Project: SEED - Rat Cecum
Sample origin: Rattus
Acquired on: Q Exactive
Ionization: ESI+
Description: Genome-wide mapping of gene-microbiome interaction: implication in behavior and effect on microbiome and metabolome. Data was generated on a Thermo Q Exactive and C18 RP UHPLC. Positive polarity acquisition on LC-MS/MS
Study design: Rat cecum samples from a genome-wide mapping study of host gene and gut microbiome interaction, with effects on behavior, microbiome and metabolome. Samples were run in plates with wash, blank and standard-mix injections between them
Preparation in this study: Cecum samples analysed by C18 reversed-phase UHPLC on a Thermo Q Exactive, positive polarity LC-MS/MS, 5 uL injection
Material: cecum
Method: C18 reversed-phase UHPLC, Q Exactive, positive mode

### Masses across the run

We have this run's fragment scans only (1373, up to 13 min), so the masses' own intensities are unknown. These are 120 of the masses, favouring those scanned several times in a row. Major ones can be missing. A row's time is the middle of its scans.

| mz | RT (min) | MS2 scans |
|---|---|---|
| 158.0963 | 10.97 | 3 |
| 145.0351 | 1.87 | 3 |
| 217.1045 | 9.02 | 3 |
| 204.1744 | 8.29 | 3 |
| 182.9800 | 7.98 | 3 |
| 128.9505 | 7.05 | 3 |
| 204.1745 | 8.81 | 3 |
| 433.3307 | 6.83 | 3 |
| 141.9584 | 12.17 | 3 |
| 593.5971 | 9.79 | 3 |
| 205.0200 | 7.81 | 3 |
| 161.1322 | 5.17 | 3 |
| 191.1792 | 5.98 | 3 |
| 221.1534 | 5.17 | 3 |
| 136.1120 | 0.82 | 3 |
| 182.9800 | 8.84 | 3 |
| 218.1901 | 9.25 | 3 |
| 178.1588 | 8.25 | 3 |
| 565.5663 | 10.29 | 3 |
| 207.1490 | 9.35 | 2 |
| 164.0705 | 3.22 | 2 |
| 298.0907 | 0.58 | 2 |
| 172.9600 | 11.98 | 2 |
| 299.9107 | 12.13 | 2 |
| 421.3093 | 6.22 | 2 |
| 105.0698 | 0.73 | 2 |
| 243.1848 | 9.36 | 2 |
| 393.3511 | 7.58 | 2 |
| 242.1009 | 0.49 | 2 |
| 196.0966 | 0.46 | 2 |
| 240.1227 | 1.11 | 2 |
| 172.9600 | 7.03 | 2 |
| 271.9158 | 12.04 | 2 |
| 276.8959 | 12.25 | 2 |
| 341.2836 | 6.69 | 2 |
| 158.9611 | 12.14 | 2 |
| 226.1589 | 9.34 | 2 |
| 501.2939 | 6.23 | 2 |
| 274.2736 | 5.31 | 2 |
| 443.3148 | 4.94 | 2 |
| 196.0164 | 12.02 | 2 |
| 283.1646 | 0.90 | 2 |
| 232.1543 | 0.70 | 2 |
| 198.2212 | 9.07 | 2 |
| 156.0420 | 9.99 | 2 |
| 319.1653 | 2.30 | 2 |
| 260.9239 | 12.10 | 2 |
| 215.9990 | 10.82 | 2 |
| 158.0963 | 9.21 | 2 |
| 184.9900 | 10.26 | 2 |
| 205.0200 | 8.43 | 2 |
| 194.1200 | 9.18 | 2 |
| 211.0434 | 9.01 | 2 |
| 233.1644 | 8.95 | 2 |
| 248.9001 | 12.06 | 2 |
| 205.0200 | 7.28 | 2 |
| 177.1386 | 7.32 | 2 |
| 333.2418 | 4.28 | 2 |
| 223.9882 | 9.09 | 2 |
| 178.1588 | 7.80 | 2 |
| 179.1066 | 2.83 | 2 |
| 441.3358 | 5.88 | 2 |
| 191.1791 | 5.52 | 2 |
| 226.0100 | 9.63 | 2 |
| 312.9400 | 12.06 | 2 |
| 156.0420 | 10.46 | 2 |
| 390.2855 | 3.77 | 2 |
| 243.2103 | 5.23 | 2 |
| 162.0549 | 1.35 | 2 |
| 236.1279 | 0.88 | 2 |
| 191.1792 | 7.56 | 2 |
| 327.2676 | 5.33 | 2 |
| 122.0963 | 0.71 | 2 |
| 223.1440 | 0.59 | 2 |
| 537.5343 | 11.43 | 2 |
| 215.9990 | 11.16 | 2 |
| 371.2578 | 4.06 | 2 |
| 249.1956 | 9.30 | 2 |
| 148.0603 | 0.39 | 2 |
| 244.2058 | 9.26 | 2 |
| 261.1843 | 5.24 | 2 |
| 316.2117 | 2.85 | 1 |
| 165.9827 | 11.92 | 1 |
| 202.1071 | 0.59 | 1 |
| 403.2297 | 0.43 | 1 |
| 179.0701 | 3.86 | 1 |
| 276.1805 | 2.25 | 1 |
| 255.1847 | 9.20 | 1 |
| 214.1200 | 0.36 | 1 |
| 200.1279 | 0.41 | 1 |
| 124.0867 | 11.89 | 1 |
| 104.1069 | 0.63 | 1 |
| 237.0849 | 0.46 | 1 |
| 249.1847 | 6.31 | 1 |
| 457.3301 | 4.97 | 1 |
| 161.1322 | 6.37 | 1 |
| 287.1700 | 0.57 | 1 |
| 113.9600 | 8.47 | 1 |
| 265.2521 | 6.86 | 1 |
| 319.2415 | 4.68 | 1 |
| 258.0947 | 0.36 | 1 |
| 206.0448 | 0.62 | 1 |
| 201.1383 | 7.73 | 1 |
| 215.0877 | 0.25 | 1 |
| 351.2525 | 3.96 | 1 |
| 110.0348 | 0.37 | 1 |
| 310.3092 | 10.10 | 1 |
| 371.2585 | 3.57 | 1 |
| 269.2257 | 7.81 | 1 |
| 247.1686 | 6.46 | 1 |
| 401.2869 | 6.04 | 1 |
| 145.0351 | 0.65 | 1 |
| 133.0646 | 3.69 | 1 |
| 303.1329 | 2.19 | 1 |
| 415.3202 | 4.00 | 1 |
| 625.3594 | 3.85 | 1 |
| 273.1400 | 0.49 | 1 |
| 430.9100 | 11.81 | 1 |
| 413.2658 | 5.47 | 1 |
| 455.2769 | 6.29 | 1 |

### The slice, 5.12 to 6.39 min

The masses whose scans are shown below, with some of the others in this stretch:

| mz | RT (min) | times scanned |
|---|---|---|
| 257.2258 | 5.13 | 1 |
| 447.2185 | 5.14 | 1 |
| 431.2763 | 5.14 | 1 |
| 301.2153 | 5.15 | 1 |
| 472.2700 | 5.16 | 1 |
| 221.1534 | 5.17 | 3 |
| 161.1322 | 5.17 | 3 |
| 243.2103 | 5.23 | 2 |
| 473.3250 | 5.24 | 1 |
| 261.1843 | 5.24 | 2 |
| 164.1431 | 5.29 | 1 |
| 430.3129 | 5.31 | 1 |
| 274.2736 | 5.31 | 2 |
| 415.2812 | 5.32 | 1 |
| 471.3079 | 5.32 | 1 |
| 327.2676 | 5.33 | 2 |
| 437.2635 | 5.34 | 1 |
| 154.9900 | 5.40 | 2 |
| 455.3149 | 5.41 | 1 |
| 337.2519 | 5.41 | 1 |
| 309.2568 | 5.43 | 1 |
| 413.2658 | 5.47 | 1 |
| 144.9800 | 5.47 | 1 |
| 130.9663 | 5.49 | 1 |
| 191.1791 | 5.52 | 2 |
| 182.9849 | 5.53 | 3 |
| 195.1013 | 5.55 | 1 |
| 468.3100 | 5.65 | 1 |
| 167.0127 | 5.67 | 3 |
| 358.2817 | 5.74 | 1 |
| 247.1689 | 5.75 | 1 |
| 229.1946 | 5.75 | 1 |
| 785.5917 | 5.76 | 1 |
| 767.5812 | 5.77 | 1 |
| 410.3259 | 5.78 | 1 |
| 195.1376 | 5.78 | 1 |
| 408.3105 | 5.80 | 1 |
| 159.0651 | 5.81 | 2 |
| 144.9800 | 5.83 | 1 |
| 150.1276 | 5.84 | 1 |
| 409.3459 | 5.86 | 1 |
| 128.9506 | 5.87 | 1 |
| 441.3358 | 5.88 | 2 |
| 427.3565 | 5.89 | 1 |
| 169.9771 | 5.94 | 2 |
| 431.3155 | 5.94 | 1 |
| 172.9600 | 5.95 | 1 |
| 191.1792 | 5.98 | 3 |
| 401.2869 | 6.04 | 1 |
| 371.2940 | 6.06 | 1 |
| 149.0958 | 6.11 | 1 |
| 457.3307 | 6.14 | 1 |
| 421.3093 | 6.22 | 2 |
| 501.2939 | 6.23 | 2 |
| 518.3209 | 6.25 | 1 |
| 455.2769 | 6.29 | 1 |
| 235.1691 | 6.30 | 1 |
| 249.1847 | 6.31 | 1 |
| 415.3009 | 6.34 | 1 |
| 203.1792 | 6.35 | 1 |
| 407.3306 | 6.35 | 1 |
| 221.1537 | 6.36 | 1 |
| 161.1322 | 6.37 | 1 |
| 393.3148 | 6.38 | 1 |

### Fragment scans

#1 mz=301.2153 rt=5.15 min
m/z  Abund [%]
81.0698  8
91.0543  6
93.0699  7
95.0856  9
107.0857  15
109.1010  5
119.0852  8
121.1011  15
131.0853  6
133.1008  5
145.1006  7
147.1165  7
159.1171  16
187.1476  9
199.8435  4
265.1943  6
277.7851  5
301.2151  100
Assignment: The ion is C20H29O2+. (p = 0.96).
Ranked candidates for C20H30O3 [M+H-H2O]+:
  CC12CC(=O)C(=O)CC1CCC1C2CCC2(C)C1CCC2(C)O: 0.07
  something else: 0.93
Peak assignments:
  81.0698 C6H9+
  91.0543 C7H7+
  93.0699 C7H9+
  95.0856 C7H11+
  107.0857 C8H11+
  109.1010 C8H13+
  119.0852 C9H11+
  121.1011 C9H13+
  131.0853 C10H11+
  133.1008 C10H13+
  145.1006 C11H13+
  147.1165 C11H15+
  159.1171 C12H15+
  187.1476 C14H19+
  265.1943 C20H25+
  301.2151 C20H29O2+ precursor

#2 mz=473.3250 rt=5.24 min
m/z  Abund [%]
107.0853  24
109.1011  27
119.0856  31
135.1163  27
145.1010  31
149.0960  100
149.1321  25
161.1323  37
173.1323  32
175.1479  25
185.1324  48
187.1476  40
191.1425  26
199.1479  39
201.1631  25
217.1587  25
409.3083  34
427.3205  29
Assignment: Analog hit: a known compound | C=C(C)C1CCC2(C(=O)O)CCC3(C)C(CCC4C5(C)CCC(=O)C(C)(C)C5C(O)CC43C)C12 | [M+H]+ | delta +1.9793 | +O -CH2. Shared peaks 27, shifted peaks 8. Formula C29H44O5, [M+H]+. The formula is firmer than the structure.
Peak assignments:
  107.0853 C8H11+
  109.1011 C8H13+
  119.0856 C9H11+
  135.1163 C10H15+
  145.1010 C11H13+
  149.0960 C10H13O+
  149.1321 C11H17+
  161.1323 C12H17+
  173.1323 C13H17+
  175.1479 C13H19+
  185.1324 C14H17+
  187.1476 C14H19+
  191.1425 C13H19O+
  199.1479 C15H19+
  201.1631 C15H21+
  217.1587 C15H21O+
  409.3083 C28H41O2+

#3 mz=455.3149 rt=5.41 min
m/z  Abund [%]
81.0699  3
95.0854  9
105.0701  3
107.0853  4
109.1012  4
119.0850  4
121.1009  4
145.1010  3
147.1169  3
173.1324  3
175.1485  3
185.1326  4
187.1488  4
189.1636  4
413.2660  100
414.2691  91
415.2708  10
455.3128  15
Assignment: The ion is C29H43O4+. A better scan would help confirm this.

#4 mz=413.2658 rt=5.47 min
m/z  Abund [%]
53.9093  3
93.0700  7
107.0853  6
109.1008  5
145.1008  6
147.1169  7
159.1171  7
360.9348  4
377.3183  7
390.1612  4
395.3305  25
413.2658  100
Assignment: Best ion formula, uncertain: C24H38NaO4+.

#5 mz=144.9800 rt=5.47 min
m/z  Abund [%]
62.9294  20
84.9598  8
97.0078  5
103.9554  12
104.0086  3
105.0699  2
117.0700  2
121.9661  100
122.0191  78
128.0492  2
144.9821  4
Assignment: Reads as inorganic or metal-containing ion. (p = 0.80)

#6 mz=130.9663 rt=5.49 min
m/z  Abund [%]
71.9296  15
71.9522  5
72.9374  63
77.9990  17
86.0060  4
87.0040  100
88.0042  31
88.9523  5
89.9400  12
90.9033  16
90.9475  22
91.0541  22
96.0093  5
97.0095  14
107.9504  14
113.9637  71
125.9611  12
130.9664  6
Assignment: Reads as inorganic or metal-containing ion. (p = 0.80)

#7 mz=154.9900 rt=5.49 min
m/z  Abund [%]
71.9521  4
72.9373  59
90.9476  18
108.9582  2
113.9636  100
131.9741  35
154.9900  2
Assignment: Reads as inorganic or metal-containing ion. (p = 0.80)

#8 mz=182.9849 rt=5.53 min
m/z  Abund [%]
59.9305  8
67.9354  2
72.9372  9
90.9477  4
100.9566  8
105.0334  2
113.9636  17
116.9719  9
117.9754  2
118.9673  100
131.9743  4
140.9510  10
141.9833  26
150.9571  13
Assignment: Reads as inorganic or metal-containing ion. (p = 0.80)

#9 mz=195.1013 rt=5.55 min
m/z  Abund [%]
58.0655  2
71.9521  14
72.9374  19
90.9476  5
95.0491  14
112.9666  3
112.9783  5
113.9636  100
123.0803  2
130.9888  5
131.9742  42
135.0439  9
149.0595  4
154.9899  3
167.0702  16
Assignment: C11H15O3+; most likely C11H14O3 as [M+H]+. No structure assigned. Much of the strong signal is not assigned to this ion.

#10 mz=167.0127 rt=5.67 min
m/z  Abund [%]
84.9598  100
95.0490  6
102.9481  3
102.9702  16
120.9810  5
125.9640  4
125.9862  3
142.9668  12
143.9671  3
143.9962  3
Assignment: Reads as inorganic or metal-containing ion. (p = 0.80)

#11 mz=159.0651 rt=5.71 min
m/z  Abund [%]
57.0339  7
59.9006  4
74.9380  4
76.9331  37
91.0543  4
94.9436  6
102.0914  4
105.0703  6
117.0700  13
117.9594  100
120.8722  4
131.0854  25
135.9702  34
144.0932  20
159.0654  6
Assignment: Reads as inorganic or metal-containing ion. A better scan would help confirm this. (p = 0.78)

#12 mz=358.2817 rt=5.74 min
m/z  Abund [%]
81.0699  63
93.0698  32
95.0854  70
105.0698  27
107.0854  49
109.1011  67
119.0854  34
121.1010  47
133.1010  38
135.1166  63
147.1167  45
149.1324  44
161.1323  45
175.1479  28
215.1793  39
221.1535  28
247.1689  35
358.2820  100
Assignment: Low-mass fragments fit 161.1323 C12H17+, 149.1324 C11H17+, 147.1167 C11H15+, 135.1166 C10H15+, 133.1010 C10H13+, 121.1010 C9H13+, 119.0854 C9H11+, 109.1011 C8H13+, 107.0854 C8H11+, 105.0698 C8H9+, 95.0854 C7H11+, 93.0698 C7H9+, 81.0699 C6H9+. Formula: undetermined. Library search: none.

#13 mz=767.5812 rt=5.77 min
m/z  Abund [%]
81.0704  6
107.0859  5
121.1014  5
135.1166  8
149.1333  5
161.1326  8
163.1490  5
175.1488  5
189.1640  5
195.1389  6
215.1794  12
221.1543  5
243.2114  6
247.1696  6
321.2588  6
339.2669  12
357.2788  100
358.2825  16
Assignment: [M+H]+ of C48H78O7; a weak lead is CC(CCC(=O)OC1CCC2(C)C(CCC3C2CC(O)C2(C)C(C(C)CCC(=O)O)CCC32)C1)C1CCC2C3CCC4CC(O)CCC4(C)C3CC(O)C12C or something close to it. (p = 0.51). Class: Steroids and steroid derivatives.
Peak assignments:
  81.0704 C6H9+
  107.0859 C8H11+
  121.1014 C9H13+
  135.1166 C10H15+
  161.1326 C12H17+
  175.1488 C13H19+
  189.1640 C14H21+
  215.1794 C16H23+
  221.1543 C14H21O2+
  243.2114 C18H27+
  247.1696 C16H23O2+
  339.2669 C24H35O+
  357.2788 C24H37O2+

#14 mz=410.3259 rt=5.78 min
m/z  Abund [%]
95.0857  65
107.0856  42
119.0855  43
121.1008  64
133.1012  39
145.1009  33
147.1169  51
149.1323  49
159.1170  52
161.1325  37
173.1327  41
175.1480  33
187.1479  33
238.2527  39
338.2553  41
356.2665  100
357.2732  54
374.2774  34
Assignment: The ion is C24H44NO4+. (p = 1.00).
Peak assignments:
  95.0857 C7H11+
  107.0856 C8H11+
  119.0855 C9H11+
  121.1008 C9H13+
  133.1012 C10H13+
  145.1009 C11H13+
  147.1169 C11H15+
  149.1323 C11H17+
  159.1170 C12H15+
  161.1325 C12H17+
  173.1327 C13H17+
  175.1480 C13H19+
  187.1479 C14H19+
  238.2527 C16H32N+

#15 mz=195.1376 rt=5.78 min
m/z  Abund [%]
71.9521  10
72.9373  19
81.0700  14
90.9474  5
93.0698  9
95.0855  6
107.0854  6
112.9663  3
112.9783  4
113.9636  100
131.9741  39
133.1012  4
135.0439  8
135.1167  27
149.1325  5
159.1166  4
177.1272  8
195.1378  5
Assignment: C12H19O2+; most likely C12H18O2 as [M+H]+. No structure assigned. Much of the strong signal is not assigned to this ion.

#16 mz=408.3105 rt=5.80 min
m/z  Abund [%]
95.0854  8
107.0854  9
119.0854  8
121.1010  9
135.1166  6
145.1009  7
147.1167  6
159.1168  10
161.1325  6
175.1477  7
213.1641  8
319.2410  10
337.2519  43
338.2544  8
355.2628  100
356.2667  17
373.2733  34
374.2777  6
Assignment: [M+NH4]+ of C24H38O4; a weak lead is 7alpha-hydroxy-3-oxo-5beta-cholan-24-oate, CC(CCC(=O)O)C1CCC2C3C(O)CC4CC(=O)CCC4(C)C3CCC12C or something close to it. (p = 0.68). Class: Steroids and steroid derivatives.
Peak assignments:
  95.0854 C7H11+
  107.0854 C8H11+
  119.0854 C9H11+
  121.1010 C9H13+
  135.1166 C10H15+
  145.1009 C11H13+
  147.1167 C11H15+
  159.1168 C12H15+
  161.1325 C12H17+
  175.1477 C13H19+
  213.1641 C16H21+
  319.2410 C24H31+
  337.2519 C24H33O+
  355.2628 C24H35O2+
  373.2733 C24H37O3+

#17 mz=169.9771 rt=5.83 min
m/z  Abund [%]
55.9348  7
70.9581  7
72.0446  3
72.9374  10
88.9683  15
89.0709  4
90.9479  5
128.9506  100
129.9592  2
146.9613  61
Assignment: Reads as inorganic or metal-containing ion. (p = 0.80)

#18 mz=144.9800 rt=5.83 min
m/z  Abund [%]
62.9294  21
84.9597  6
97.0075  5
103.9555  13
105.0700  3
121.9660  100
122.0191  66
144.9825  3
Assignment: Reads as inorganic or metal-containing ion. (p = 0.80)

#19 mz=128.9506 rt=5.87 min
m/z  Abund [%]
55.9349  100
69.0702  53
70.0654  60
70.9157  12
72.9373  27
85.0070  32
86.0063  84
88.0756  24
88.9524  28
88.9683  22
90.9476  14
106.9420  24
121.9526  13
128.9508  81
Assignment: Reads as iron adduct ion (FeC2H3NO2+). A better scan would help confirm this. (p = 0.95)

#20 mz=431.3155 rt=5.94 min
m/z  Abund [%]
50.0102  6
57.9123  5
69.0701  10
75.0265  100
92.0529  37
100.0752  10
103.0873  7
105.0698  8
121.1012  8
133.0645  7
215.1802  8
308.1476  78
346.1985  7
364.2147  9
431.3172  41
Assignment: The ion is C27H43O4+. A better scan would help confirm this. Much of the strong signal is not assigned to this ion.

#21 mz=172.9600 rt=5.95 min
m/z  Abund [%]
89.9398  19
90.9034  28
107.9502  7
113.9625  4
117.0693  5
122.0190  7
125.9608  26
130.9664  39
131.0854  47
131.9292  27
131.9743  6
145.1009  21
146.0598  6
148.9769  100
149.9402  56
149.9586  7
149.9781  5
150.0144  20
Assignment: Reads as inorganic or metal-containing ion. (p = 0.80)

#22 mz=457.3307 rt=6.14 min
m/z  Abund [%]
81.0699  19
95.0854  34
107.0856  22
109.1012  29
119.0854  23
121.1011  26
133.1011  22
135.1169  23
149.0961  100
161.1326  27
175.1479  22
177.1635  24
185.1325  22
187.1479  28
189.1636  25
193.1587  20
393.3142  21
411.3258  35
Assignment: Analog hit: Betulonic acid | C=C(C)C1CCC2(C(=O)O)CCC3(C)C(CCC4C5(C)CCC(=O)C(C)(C)C5CCC43C)C12 | [M+H]+ | delta +1.9793 | +O -CH2. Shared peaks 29, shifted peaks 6. That gives C29H44O4 ([M+H]+). The formula is firmer than the structure.
Peak assignments:
  81.0699 C6H9+
  95.0854 C7H11+
  107.0856 C8H11+
  109.1012 C8H13+
  119.0854 C9H11+
  121.1011 C9H13+
  133.1011 C10H13+
  135.1169 C10H15+
  149.0961 C10H13O+
  161.1326 C12H17+
  175.1479 C13H19+
  177.1635 C13H21+
  185.1325 C14H17+
  187.1479 C14H19+
  189.1636 C14H21+
  193.1587 C13H21O+
  393.3142 C28H41O+
  411.3258 C28H43O2+

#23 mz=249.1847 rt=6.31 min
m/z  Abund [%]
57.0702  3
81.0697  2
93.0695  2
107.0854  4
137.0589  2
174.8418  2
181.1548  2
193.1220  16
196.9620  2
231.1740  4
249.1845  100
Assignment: The ion is C16H25O2+. (p = 1.00).
Peak assignments:
  57.0702 C4H9+
  81.0697 C6H9+
  93.0695 C7H9+
  107.0854 C8H11+
  137.0589 C8H9O2+
  193.1220 C12H17O2+
  231.1740 C16H23O+
  249.1845 C16H25O2+ precursor

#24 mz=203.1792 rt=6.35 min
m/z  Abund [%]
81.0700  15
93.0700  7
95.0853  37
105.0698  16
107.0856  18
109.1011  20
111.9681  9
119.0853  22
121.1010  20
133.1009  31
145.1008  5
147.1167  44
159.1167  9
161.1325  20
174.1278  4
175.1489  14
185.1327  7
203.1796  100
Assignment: The ion is C15H23+. (p = 1.00).
Peak assignments:
  81.0700 C6H9+
  93.0700 C7H9+
  95.0853 C7H11+
  105.0698 C8H9+
  107.0856 C8H11+
  109.1011 C8H13+
  119.0853 C9H11+
  121.1010 C9H13+
  133.1009 C10H13+
  145.1008 C11H13+
  147.1167 C11H15+
  159.1167 C12H15+
  161.1325 C12H17+
  175.1489 C13H19+
  203.1796 C15H23+ precursor

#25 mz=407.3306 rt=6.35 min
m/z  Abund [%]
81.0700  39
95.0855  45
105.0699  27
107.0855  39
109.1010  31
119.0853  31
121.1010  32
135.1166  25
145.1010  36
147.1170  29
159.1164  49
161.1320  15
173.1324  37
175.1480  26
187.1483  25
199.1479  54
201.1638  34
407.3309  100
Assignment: The ion is C29H43O+. (p = 0.99).
Peak assignments:
  81.0700 C6H9+
  95.0855 C7H11+
  105.0699 C8H9+
  107.0855 C8H11+
  109.1010 C8H13+
  119.0853 C9H11+
  121.1010 C9H13+
  135.1166 C10H15+
  145.1010 C11H13+
  147.1170 C11H15+
  159.1164 C12H15+
  161.1320 C12H17+
  173.1324 C13H17+
  175.1480 C13H19+
  187.1483 C14H19+
  199.1479 C15H19+
  201.1638 C15H21+
  407.3309 C29H43O+ precursor

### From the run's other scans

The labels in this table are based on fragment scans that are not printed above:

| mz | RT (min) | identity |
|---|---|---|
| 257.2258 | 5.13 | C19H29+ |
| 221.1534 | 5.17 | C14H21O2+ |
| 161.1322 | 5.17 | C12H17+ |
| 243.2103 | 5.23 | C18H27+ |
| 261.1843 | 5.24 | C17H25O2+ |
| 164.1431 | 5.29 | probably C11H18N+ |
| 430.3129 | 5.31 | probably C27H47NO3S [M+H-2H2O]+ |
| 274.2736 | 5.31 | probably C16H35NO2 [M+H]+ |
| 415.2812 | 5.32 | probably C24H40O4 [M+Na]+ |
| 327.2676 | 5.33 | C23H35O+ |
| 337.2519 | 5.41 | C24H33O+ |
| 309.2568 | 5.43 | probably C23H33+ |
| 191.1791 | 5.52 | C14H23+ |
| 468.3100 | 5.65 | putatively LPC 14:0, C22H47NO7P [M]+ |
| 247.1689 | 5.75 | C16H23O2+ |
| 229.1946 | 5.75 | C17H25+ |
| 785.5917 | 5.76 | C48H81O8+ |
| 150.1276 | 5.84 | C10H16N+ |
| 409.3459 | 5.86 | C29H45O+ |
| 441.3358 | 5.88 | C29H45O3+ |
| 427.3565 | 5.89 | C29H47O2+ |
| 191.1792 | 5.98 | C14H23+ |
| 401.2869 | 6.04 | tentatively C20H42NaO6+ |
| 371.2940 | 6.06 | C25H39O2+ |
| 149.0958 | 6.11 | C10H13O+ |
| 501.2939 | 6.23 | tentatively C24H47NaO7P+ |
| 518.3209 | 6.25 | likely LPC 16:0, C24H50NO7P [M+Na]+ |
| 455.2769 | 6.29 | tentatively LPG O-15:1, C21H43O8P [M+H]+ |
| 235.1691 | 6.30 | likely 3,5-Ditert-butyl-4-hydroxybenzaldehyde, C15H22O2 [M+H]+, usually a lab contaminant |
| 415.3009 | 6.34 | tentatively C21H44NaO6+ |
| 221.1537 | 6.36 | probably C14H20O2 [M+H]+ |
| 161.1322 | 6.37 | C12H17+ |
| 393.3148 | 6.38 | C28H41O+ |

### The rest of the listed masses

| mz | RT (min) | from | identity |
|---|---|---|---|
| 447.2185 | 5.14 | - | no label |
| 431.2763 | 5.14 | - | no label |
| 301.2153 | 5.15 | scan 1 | C20H29O2+ |
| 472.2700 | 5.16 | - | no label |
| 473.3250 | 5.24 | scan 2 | probably C29H44O5 [M+H]+ |
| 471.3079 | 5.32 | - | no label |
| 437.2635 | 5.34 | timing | probably [M+2Na-H]+ of the molecule that gives 415.2812 (C24H40O4) |
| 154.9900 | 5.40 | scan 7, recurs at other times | probably an inorganic or metal-containing ion (perhaps background, or a peak's tail) |
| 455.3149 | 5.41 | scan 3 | probably C29H43O4+ |
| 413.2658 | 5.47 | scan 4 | tentatively C24H38NaO4+ |
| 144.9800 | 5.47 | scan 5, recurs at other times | probably an inorganic or metal-containing ion (perhaps background, or a peak's tail) |
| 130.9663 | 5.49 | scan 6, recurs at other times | probably an inorganic or metal-containing ion (perhaps background, or a peak's tail) |
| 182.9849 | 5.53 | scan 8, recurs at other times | probably an inorganic or metal-containing ion (perhaps background, or a peak's tail) |
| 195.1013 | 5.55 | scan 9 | probably C11H14O3 [M+H]+ (the spectrum may be mixed) |
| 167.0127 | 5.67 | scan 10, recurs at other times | probably an inorganic or metal-containing ion (perhaps background, or a peak's tail) |
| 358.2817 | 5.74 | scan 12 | no label |
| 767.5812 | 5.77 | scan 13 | tentatively CC(CCC(=O)OC1CCC2(C)C(CCC3C2CC(O)C2(C)C(C(C)CCC(=O)O)CCC32)C1)C1CCC2C3CCC4CC(O)CCC4(C)C3CC(O)C12C or an isomer, C48H78O7 [M+H]+ |
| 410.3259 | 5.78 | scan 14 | C24H44NO4+ |
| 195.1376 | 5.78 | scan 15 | probably C12H18O2 [M+H]+ (the spectrum may be mixed) |
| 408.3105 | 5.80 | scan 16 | tentatively 7alpha-hydroxy-3-oxo-5beta-cholan-24-oate or an isomer, C24H38O4 [M+NH4]+ |
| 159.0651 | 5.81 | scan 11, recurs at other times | probably an inorganic or metal-containing ion (perhaps background, or a peak's tail) |
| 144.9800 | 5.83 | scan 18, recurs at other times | probably an inorganic or metal-containing ion (perhaps background, or a peak's tail) |
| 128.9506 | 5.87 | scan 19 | probably an iron adduct ion |
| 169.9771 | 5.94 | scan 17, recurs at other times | probably an inorganic or metal-containing ion (perhaps background, or a peak's tail) |
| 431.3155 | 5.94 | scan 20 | probably C27H43O4+ (the spectrum may be mixed) |
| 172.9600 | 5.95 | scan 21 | probably an inorganic or metal-containing ion |
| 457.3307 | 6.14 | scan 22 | probably C29H44O4 [M+H]+ |
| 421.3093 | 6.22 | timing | probably [M+H-2H2O]+ of the molecule that gives 457.3307 (C29H44O4) |
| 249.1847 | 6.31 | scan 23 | C16H25O2+ |
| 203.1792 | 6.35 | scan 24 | C15H23+ |
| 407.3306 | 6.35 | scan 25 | C29H43O+ |

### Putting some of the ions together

- At 5.32 min, 2 masses probably come from one molecule, C24H40O4: 415.2812 [M+Na]+ and 437.2635 [M+2Na-H]+.
- At 6.14 min, 2 masses probably come from one molecule, C29H44O4: 457.3307 [M+H]+ and 421.3093 [M+H-2H2O]+.